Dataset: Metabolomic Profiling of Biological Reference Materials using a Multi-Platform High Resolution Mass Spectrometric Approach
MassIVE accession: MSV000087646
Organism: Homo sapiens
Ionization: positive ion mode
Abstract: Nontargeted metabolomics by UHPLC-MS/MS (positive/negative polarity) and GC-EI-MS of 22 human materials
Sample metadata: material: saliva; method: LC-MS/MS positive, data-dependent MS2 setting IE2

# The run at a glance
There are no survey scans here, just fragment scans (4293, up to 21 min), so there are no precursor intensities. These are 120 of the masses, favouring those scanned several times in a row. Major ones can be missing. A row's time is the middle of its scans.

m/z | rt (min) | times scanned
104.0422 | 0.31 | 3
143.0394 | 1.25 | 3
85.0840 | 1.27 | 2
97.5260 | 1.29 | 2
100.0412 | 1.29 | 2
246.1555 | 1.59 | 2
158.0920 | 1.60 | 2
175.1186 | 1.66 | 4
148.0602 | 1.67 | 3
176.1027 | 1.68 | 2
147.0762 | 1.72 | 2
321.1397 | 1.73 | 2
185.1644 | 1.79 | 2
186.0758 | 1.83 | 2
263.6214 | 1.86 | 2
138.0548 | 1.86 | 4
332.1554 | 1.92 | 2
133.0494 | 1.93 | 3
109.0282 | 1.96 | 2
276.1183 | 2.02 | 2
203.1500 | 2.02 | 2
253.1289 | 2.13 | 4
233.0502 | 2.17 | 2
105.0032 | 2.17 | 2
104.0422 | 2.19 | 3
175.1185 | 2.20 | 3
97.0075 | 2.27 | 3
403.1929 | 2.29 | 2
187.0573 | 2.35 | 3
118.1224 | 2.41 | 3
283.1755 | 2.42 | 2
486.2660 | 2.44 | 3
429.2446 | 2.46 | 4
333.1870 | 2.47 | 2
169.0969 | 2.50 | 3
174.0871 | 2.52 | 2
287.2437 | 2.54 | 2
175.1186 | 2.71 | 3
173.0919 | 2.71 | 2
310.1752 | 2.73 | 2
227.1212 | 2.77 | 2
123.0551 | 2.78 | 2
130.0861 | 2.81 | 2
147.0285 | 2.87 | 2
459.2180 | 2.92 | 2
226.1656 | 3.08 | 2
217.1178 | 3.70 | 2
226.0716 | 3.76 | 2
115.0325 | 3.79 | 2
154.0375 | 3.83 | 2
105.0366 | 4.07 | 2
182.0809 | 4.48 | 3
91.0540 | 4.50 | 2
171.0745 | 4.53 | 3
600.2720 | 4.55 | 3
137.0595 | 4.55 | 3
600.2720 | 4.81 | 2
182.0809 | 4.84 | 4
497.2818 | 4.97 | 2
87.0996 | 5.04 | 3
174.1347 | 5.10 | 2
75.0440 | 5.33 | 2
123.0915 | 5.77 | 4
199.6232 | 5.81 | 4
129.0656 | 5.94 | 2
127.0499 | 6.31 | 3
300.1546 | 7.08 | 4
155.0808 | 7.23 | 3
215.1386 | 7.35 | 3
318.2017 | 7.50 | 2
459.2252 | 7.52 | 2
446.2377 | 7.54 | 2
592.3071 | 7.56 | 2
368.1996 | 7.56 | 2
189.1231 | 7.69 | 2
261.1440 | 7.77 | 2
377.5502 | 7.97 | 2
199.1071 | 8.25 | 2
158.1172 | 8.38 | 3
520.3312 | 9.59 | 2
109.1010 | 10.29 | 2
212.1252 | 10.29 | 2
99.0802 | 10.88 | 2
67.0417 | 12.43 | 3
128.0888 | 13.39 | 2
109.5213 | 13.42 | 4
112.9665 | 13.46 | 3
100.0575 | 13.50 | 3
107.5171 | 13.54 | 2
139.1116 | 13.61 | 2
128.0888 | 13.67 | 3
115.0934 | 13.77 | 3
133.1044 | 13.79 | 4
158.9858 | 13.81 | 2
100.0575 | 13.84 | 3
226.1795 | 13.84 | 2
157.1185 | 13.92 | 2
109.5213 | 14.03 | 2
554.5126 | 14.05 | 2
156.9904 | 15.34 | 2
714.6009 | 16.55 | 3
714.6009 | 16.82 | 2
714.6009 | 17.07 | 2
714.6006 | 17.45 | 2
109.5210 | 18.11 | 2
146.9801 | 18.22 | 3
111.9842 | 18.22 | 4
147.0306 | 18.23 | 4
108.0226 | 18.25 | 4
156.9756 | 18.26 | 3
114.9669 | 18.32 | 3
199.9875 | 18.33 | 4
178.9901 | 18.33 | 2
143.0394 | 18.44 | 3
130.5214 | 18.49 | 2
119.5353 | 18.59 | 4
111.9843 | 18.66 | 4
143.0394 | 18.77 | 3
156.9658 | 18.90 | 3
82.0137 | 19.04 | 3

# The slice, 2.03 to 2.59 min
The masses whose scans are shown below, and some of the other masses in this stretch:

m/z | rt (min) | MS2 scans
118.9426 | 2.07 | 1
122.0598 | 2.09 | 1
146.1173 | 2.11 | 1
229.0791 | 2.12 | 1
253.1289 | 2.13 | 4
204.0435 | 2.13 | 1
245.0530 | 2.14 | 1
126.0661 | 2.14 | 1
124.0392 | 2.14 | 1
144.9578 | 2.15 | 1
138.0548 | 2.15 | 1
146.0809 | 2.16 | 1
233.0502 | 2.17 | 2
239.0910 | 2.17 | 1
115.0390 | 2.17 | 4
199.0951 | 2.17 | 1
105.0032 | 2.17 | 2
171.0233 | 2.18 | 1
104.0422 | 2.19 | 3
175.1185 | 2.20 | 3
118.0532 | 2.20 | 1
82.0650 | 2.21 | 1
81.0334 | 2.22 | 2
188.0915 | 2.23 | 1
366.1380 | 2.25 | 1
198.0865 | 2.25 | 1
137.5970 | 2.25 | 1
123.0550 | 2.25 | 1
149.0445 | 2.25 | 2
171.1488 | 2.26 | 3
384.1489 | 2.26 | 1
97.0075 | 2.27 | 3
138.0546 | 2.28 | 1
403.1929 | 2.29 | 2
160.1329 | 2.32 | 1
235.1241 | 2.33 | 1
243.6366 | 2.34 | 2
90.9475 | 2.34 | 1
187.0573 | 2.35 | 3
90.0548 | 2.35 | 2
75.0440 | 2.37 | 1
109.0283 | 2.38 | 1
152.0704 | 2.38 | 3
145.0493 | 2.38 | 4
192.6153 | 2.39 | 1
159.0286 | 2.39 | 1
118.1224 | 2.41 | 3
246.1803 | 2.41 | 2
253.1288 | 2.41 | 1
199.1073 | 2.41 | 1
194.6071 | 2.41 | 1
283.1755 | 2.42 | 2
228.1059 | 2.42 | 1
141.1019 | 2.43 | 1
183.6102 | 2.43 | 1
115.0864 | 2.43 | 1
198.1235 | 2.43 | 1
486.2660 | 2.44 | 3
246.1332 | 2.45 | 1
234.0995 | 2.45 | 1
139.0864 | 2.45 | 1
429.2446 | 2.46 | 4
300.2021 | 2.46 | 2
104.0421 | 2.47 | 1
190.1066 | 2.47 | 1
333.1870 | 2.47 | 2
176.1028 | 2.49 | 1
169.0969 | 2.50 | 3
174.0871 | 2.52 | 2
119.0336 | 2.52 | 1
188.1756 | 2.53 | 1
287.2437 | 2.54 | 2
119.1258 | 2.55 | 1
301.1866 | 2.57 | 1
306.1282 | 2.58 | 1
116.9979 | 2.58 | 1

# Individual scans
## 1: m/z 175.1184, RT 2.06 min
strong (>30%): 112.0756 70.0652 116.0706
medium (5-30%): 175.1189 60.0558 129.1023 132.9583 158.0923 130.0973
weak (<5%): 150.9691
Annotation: C6H15N4O2+; most likely C6H14N4O2 as [M+H]+. No structure assigned. A better scan would help confirm this.
Peak formulas, by exact mass: m/z 175.1189 C6H15N4O2+ (precursor); m/z 158.0923 C6H12N3O2+ (loss of NH3); m/z 130.0973 C5H12N3O+ (loss of CH3NO); m/z 116.0706 C5H10NO2+ (loss of CH5N3); m/z 70.0652 C4H8N+ (loss of C2H7N3O2)
Ranked candidates for C6H14N4O2 [M+H]+: Arginine, NC(N)=NCCCC(N)C(=O)O (38%); not listed (62%)

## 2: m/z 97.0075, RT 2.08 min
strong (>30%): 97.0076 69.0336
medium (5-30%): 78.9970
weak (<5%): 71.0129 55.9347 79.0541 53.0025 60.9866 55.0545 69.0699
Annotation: Precursor loses H2O to 78.9970.

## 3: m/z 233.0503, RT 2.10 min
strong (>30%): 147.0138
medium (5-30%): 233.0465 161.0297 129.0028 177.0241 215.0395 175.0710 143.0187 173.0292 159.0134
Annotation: Precursor loses H2O to 215.0395, C2H4O2 to 173.0292.

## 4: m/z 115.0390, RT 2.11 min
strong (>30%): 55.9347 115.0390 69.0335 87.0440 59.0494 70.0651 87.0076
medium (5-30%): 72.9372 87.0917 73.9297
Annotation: Precursor loses CO to 87.0440, C2H4 to 87.0076, CH2O2 to 69.0335. Fragments with one fitting formula: 87.0440 C4H7O2+, 87.0076 C3H3O3+, 69.0335 C4H5O+, 59.0494 C3H7O+.

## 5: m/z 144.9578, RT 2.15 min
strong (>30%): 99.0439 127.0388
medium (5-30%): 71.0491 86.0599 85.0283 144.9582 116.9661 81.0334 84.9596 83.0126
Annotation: Unassigned.

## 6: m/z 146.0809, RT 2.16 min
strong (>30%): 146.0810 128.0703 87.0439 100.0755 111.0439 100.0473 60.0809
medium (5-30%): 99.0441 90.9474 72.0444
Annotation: Composition C6H12NO3+; not identified further.
Peak formulas, by exact mass: m/z 146.0810 C6H12NO3+ (precursor); m/z 128.0703 C6H10NO2+ (loss of H2O); m/z 111.0439 C6H7O2+ (loss of H2O + NH3); m/z 100.0755 C5H10NO+ (loss of CH2O2); m/z 99.0441 C5H7O2+ (loss of CH5NO); m/z 87.0439 C4H7O2+ (loss of C2H5NO); m/z 72.0444 C3H6NO+ (loss of C3H6O2); m/z 60.0809 C3H10N+ (loss of C3H2O3)

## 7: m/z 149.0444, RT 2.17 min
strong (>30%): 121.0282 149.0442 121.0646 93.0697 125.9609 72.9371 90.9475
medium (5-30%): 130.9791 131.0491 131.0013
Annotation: Unassigned.

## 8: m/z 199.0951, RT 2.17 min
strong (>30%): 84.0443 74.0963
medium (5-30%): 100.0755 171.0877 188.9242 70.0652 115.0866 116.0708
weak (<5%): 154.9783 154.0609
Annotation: Fragments with one fitting formula: 171.0877 C6H11N4O2+, 70.0652 C4H8N+.

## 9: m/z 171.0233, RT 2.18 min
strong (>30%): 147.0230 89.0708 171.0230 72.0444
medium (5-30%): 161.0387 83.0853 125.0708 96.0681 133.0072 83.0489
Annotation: Fragments with one fitting formula: 83.0489 C5H7O+, 72.0444 C3H6NO+.

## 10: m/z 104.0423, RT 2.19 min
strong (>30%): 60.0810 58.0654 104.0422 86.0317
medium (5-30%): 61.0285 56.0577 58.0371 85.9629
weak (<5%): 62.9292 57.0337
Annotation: Precursor loses H2O to 86.0317, CH2O2 to 58.0371. Fragments with one fitting formula: 58.0654 C3H8N+.

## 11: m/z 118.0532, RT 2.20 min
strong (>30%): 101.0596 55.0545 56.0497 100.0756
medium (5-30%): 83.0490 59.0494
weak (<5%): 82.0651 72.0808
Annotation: Fragments with one fitting formula: 55.0545 C4H7+.

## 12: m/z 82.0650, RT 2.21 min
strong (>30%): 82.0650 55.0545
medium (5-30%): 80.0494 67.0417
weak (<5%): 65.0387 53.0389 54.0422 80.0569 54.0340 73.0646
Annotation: Composition C5H8N+; not identified further. May be an in-source fragment.
Peak formulas, by exact mass: m/z 82.0650 C5H8N+ (precursor); m/z 65.0387 C5H5+ (loss of NH3); m/z 55.0545 C4H7+ (loss of HCN); m/z 53.0389 C4H5+ (loss of CH3N)

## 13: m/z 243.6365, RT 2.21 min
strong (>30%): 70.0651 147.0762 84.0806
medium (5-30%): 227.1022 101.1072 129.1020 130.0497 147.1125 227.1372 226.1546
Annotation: No confident match or formula.

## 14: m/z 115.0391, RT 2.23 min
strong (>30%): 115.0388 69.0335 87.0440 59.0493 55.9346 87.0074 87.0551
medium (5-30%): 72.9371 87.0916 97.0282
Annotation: Precursor loses H2O to 97.0282, CO to 87.0440, C2H4 to 87.0074, CH2O2 to 69.0335. Fragments with one fitting formula: 97.0282 C5H5O2+, 87.0440 C4H7O2+, 87.0074 C3H3O3+, 69.0335 C4H5O+, 59.0493 C3H7O+.

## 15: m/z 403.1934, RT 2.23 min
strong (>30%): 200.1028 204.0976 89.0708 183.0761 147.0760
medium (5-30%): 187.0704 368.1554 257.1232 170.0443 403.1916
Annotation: C15H27N6O7+; most likely C15H26N6O7 as [M+H]+. No structure assigned. Class: Polypeptides.
Peak formulas, by exact mass: m/z 403.1916 C15H27N6O7+ (precursor); m/z 368.1554 C15H22N5O6+ (loss of H2O + NH3); m/z 257.1232 C10H17N4O4+ (loss of C5H10N2O3); m/z 204.0976 C7H14N3O4+ (loss of C8H13N3O3); m/z 200.1028 C8H14N3O3+; m/z 187.0704 C7H11N2O4+; m/z 183.0761 C8H11N2O3+; m/z 170.0443 C7H8NO4+; m/z 147.0760 C5H11N2O3+; m/z 89.0708 C3H9N2O+
Ranked candidates for C15H26N6O7 [M+H]+: CC(N)C(=O)NC(CCC(N)=O)C(=O)NCC(=O)NC(CCC(N)=O)C(=O)O (in silico) (21%); not listed (79%)

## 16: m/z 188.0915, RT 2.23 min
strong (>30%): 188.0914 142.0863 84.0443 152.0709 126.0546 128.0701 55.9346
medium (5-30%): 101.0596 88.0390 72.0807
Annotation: C8H14NO4+; most likely C8H13NO4 as [M+H]+. No structure assigned. Class: Carboxylic acids and derivatives.
Peak formulas, by exact mass: m/z 188.0914 C8H14NO4+ (precursor); m/z 152.0709 C8H10NO2+ (loss of 2 H2O); m/z 142.0863 C7H12NO2+ (loss of CH2O2); m/z 128.0701 C6H10NO2+ (loss of C2H4O2); m/z 126.0546 C6H8NO2+ (loss of C2H6O2); m/z 101.0596 C5H9O2+ (loss of C3H5NO2); m/z 88.0390 C3H6NO2+ (loss of C5H8O2); m/z 84.0443 C4H6NO+ (loss of C4H8O3); m/z 72.0807 C4H10N+ (loss of C4H4O4)

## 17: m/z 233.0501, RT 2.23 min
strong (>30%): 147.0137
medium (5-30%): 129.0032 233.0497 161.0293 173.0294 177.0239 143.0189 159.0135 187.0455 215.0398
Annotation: Precursor loses C2H4O2 to 173.0294. Ranked ion formulas (unconfirmed): C8H14N2O2PS+ 0.12.

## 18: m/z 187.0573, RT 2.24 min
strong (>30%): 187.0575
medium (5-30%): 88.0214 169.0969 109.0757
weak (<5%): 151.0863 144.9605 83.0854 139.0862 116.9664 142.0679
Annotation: Unassigned.

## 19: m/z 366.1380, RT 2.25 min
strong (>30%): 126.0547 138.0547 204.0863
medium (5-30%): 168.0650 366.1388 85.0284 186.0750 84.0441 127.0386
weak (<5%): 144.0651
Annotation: C14H24NO10+; most likely C14H25NO11 as [M+H-H2O]+. No structure assigned. Class: Organooxygen compounds.
Peak formulas, by exact mass: m/z 366.1388 C14H24NO10+ (precursor); m/z 204.0863 C8H14NO5+ (loss of C6H10O5); m/z 186.0750 C8H12NO4+ (loss of C6H12O6); m/z 168.0650 C8H10NO3+ (loss of C6H14O7); m/z 144.0651 C6H10NO3+; m/z 138.0547 C7H8NO2+; m/z 127.0386 C6H7O3+; m/z 126.0547 C6H8NO2+; m/z 85.0284 C4H5O2+; m/z 84.0441 C4H6NO+
Ranked candidates for C14H25NO11 [M+H-H2O]+: Glycan Lacto-N-biose, CC(=O)NC1C(O)OC(CO)C(O)C1OC1OC(CO)C(O)C(O)C1O (6%); Gal.beta.1-4GlcNAc, CC(=O)NC1C(O)OC(CO)C(OC2OC(CO)C(O)C(O)C2O)C1O (4%); not listed (90%)

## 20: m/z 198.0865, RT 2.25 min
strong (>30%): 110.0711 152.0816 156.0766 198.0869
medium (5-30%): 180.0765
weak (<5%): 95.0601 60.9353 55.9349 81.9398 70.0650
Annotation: Level 2: N-Acetylhistidine | C8H11N3O3 | [M+H]+ | CC(=O)NC(Cc1cnc[nH]1)C(=O)O. Compound class: Carboxylic acids and derivatives.
Peak formulas, by exact mass: m/z 198.0869 C8H12N3O3+ (precursor); m/z 180.0765 C8H10N3O2+ (loss of H2O); m/z 156.0766 C6H10N3O2+ (loss of C2H2O); m/z 152.0816 C7H10N3O+ (loss of CH2O2); m/z 110.0711 C5H8N3+ histidine immonium; m/z 95.0601 C5H7N2+ (loss of C3H5NO3)

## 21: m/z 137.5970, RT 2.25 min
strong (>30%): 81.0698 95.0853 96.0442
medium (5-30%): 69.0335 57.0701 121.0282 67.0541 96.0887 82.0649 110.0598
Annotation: Not annotated.

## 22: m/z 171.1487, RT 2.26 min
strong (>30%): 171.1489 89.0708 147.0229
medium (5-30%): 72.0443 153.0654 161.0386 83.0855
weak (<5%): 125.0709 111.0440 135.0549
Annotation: C9H19N2O+; most likely C9H18N2O as [M+H]+. No structure assigned.
Peak formulas, by exact mass: m/z 171.1489 C9H19N2O+ (precursor); m/z 89.0708 C3H9N2O+ (loss of C6H10); m/z 83.0855 C6H11+ (loss of C3H8N2O); m/z 72.0443 C3H6NO+ (loss of C6H13N)
Ranked candidates for C9H18N2O [M+H]+: 3-Cyclohexyl-1,1-dimethylurea, CN(C)C(=O)NC1CCCCC1 (10%); not listed (90%)

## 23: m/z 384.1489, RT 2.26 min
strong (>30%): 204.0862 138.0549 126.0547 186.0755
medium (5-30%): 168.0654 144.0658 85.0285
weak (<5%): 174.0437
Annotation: Comes out with scan 19, and together they fit one molecule, C14H25NO11, as [M+H-H2O]+ there and [M+H]+ here. [M+H]+ of C14H25NO11: Gal.beta.1-4GlcNAc, CC(=O)NC1C(O)OC(CO)C(OC2OC(CO)C(O)C(O)C2O)C1O, or an isomer much like it. Class: Organooxygen compounds.
Peak formulas, by exact mass: m/z 204.0862 C8H14NO5+ (loss of C6H12O6); m/z 186.0755 C8H12NO4+ (loss of C6H14O7); m/z 168.0654 C8H10NO3+; m/z 144.0658 C6H10NO3+; m/z 138.0549 C7H8NO2+; m/z 126.0547 C6H8NO2+; m/z 85.0285 C4H5O2+
Ranked candidates for C14H25NO11 [M+H]+: Gal.beta.1-4GlcNAc, CC(=O)NC1C(O)OC(CO)C(OC2OC(CO)C(O)C(O)C2O)C1O (27%); Glycan Lacto-N-biose, CC(=O)NC1C(O)OC(CO)C(O)C1OC1OC(CO)C(O)C(O)C1O (14%); beta-Galp-(1->6)-GlcNAcp, CC(=O)NC1C(O)OC(COC2OC(CO)C(O)C(O)C2O)C(O)C1O (7%); beta-GalpNAc-(1->2)-Galp, CC(=O)NC1C(OC2C(O)OC(CO)C(O)C2O)OC(CO)C(O)C1O (3%); not listed (49%)

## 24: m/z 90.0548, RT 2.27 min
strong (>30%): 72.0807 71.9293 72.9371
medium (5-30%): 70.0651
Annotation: Tentative composition C3H8NO2+. Some main peaks are unassigned, so the spectrum may be mixed.

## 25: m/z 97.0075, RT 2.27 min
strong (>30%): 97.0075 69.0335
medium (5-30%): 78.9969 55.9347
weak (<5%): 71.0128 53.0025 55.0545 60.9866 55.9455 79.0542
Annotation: Precursor loses H2O to 78.9969.

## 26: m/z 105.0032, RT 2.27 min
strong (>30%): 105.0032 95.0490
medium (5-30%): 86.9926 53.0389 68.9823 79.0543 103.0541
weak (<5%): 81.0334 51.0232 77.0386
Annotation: Precursor loses H2O to 86.9926, 2 H2O to 68.9823.

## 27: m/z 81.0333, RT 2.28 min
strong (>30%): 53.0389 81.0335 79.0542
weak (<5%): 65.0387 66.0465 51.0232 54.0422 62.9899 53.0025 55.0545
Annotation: Composition C5H5O+; not identified further.
Peak formulas, by exact mass: m/z 81.0335 C5H5O+ (precursor); m/z 53.0389 C4H5+ (loss of CO)

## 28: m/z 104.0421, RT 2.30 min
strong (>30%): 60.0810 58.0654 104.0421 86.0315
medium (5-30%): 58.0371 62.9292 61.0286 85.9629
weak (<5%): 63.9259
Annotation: Tentative composition C4H7O3+. The selected precursor is its M+1 isotope peak.

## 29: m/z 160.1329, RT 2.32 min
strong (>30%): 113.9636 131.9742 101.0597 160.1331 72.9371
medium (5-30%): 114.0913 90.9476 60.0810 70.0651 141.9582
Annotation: Tentative composition C8H18NO2+. Some main peaks are unassigned, so the spectrum may be mixed.

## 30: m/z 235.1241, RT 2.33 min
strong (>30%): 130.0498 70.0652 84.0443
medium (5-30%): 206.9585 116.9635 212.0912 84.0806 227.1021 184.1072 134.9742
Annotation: Fragments with one fitting formula: 84.0806 C5H10N+, 84.0443 C4H6NO+, 70.0652 C4H8N+. Often a marker: 84.0806 (lysine or pipecolate immonium), 84.0443 (glutamate or glutamine fragment), 70.0652 (proline immonium); isomers are possible.

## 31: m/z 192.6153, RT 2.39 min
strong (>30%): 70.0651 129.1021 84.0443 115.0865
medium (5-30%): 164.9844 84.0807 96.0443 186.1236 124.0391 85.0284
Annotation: No confident match or formula.

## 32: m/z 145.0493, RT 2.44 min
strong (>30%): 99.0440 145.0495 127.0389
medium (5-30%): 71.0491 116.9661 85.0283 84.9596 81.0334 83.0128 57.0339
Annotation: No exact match. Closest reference: Monomethyl glutaric acid, COC(=O)CCCC(=O)O ([M+H-H2O]+ 129.0546), shifted by +15.9949 (+O). That gives C6H9O4+. The link is tentative.
Peak formulas, by exact mass: m/z 145.0495 C6H9O4+ (precursor); m/z 127.0389 C6H7O3+ (loss of H2O); m/z 99.0440 C5H7O2+ (loss of CH2O2); m/z 85.0283 C4H5O2+ (loss of C2H4O2); m/z 81.0334 C5H5O+ (loss of CH2O2 + H2O); m/z 71.0491 C4H7O+ (loss of C2H2O3); m/z 57.0339 C3H5O+ (loss of C3H4O3)

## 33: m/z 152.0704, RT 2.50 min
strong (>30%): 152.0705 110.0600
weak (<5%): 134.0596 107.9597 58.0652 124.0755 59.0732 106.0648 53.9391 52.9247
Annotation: Composition C8H10NO2+; not identified further.
Peak formulas, by exact mass: m/z 152.0705 C8H10NO2+ (precursor); m/z 134.0596 C8H8NO+ (loss of H2O); m/z 110.0600 C6H8NO+ (loss of C2H2O)

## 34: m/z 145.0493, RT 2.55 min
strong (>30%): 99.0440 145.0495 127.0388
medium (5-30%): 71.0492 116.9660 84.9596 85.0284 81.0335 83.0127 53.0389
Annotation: Composition C6H9O4+; not identified further.
Peak formulas, by exact mass: m/z 145.0495 C6H9O4+ (precursor); m/z 127.0388 C6H7O3+ (loss of H2O); m/z 99.0440 C5H7O2+ (loss of CH2O2); m/z 85.0284 C4H5O2+ (loss of C2H4O2); m/z 83.0127 C4H3O2+ (loss of C2H6O2); m/z 81.0335 C5H5O+ (loss of CH2O2 + H2O); m/z 71.0492 C4H7O+ (loss of C2H2O3); m/z 53.0389 C4H5+ (loss of C2H4O4)

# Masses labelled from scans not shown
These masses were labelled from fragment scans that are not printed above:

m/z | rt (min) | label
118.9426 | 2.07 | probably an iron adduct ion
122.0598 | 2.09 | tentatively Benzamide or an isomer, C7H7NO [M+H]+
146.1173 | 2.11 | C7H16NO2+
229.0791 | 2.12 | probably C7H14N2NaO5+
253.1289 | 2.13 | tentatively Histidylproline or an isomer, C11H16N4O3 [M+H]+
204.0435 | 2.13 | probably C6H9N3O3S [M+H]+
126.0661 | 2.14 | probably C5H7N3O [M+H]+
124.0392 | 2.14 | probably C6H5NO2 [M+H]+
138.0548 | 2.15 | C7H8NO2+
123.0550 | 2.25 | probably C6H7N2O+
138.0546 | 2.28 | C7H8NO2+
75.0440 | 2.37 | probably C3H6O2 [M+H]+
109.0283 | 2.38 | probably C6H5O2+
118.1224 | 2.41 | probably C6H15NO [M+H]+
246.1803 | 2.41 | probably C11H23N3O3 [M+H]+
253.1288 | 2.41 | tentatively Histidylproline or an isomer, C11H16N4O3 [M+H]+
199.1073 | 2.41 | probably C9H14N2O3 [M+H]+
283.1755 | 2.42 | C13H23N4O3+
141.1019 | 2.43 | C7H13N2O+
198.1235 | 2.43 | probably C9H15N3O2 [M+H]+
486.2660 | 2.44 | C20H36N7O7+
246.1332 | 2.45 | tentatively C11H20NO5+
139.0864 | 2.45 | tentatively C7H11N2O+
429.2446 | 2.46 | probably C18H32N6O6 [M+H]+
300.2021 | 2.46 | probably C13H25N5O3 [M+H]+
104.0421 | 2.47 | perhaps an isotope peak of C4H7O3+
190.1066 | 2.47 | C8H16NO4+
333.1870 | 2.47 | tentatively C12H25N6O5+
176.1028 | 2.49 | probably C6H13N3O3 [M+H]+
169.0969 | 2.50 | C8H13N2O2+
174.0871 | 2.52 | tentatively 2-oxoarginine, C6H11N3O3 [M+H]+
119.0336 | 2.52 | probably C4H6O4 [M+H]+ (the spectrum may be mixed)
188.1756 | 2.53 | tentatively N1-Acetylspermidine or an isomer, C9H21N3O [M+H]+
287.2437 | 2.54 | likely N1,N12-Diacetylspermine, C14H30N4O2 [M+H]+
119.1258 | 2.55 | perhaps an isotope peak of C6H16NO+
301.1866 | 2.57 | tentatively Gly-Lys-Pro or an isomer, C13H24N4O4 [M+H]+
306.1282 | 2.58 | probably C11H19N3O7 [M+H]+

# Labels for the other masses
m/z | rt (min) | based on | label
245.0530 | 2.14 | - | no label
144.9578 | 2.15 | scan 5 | no label
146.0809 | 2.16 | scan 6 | C6H12NO3+
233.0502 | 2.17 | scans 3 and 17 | no label
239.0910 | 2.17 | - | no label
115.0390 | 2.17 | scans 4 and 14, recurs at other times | no label (perhaps background, or a peak's tail)
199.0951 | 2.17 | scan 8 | no label
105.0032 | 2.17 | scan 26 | no label
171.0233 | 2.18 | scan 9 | no label
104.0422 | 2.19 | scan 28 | perhaps an isotope peak of C4H7O3+
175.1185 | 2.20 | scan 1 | probably C6H14N4O2 [M+H]+
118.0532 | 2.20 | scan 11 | no label
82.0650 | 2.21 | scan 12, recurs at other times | probably C5H8N+ (perhaps background, or a peak's tail)
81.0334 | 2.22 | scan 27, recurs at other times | C5H5O+ (perhaps background, or a peak's tail)
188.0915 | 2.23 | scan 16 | probably C8H13NO4 [M+H]+
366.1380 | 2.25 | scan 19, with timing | probably [M+H-H2O]+ of the molecule that gives 384.1489 (Gal.beta.1-4GlcNAc or an isomer)
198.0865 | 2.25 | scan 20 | putatively N-Acetylhistidine, C8H11N3O3 [M+H]+
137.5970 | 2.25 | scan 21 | no label
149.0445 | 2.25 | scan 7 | no label
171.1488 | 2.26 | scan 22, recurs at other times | probably C9H18N2O [M+H]+ (perhaps background, or a peak's tail)
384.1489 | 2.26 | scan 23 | Gal.beta.1-4GlcNAc or an isomer, C14H25NO11 [M+H]+
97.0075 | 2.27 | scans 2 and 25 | no label
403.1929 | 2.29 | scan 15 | probably C15H26N6O7 [M+H]+
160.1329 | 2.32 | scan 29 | tentatively C8H18NO2+ (the spectrum may be mixed)
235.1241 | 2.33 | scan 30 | no label
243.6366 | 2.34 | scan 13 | no label
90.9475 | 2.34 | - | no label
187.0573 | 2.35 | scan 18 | no label
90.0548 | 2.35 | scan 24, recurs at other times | tentatively C3H8NO2+ (the spectrum may be mixed) (perhaps background, or a peak's tail)
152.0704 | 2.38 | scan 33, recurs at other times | C8H10NO2+ (perhaps background, or a peak's tail)
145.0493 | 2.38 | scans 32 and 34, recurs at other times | C6H9O4+ (perhaps background, or a peak's tail)
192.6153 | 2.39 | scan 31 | no label
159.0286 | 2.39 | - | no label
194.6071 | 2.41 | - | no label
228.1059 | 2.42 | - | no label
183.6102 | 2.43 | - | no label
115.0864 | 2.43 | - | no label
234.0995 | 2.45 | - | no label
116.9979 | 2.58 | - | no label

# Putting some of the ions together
- At 2.26 min, 2 masses probably come from one molecule, Gal.beta.1-4GlcNAc or an isomer (C14H25NO11): 384.1489 [M+H]+ and 366.1380 [M+H-H2O]+.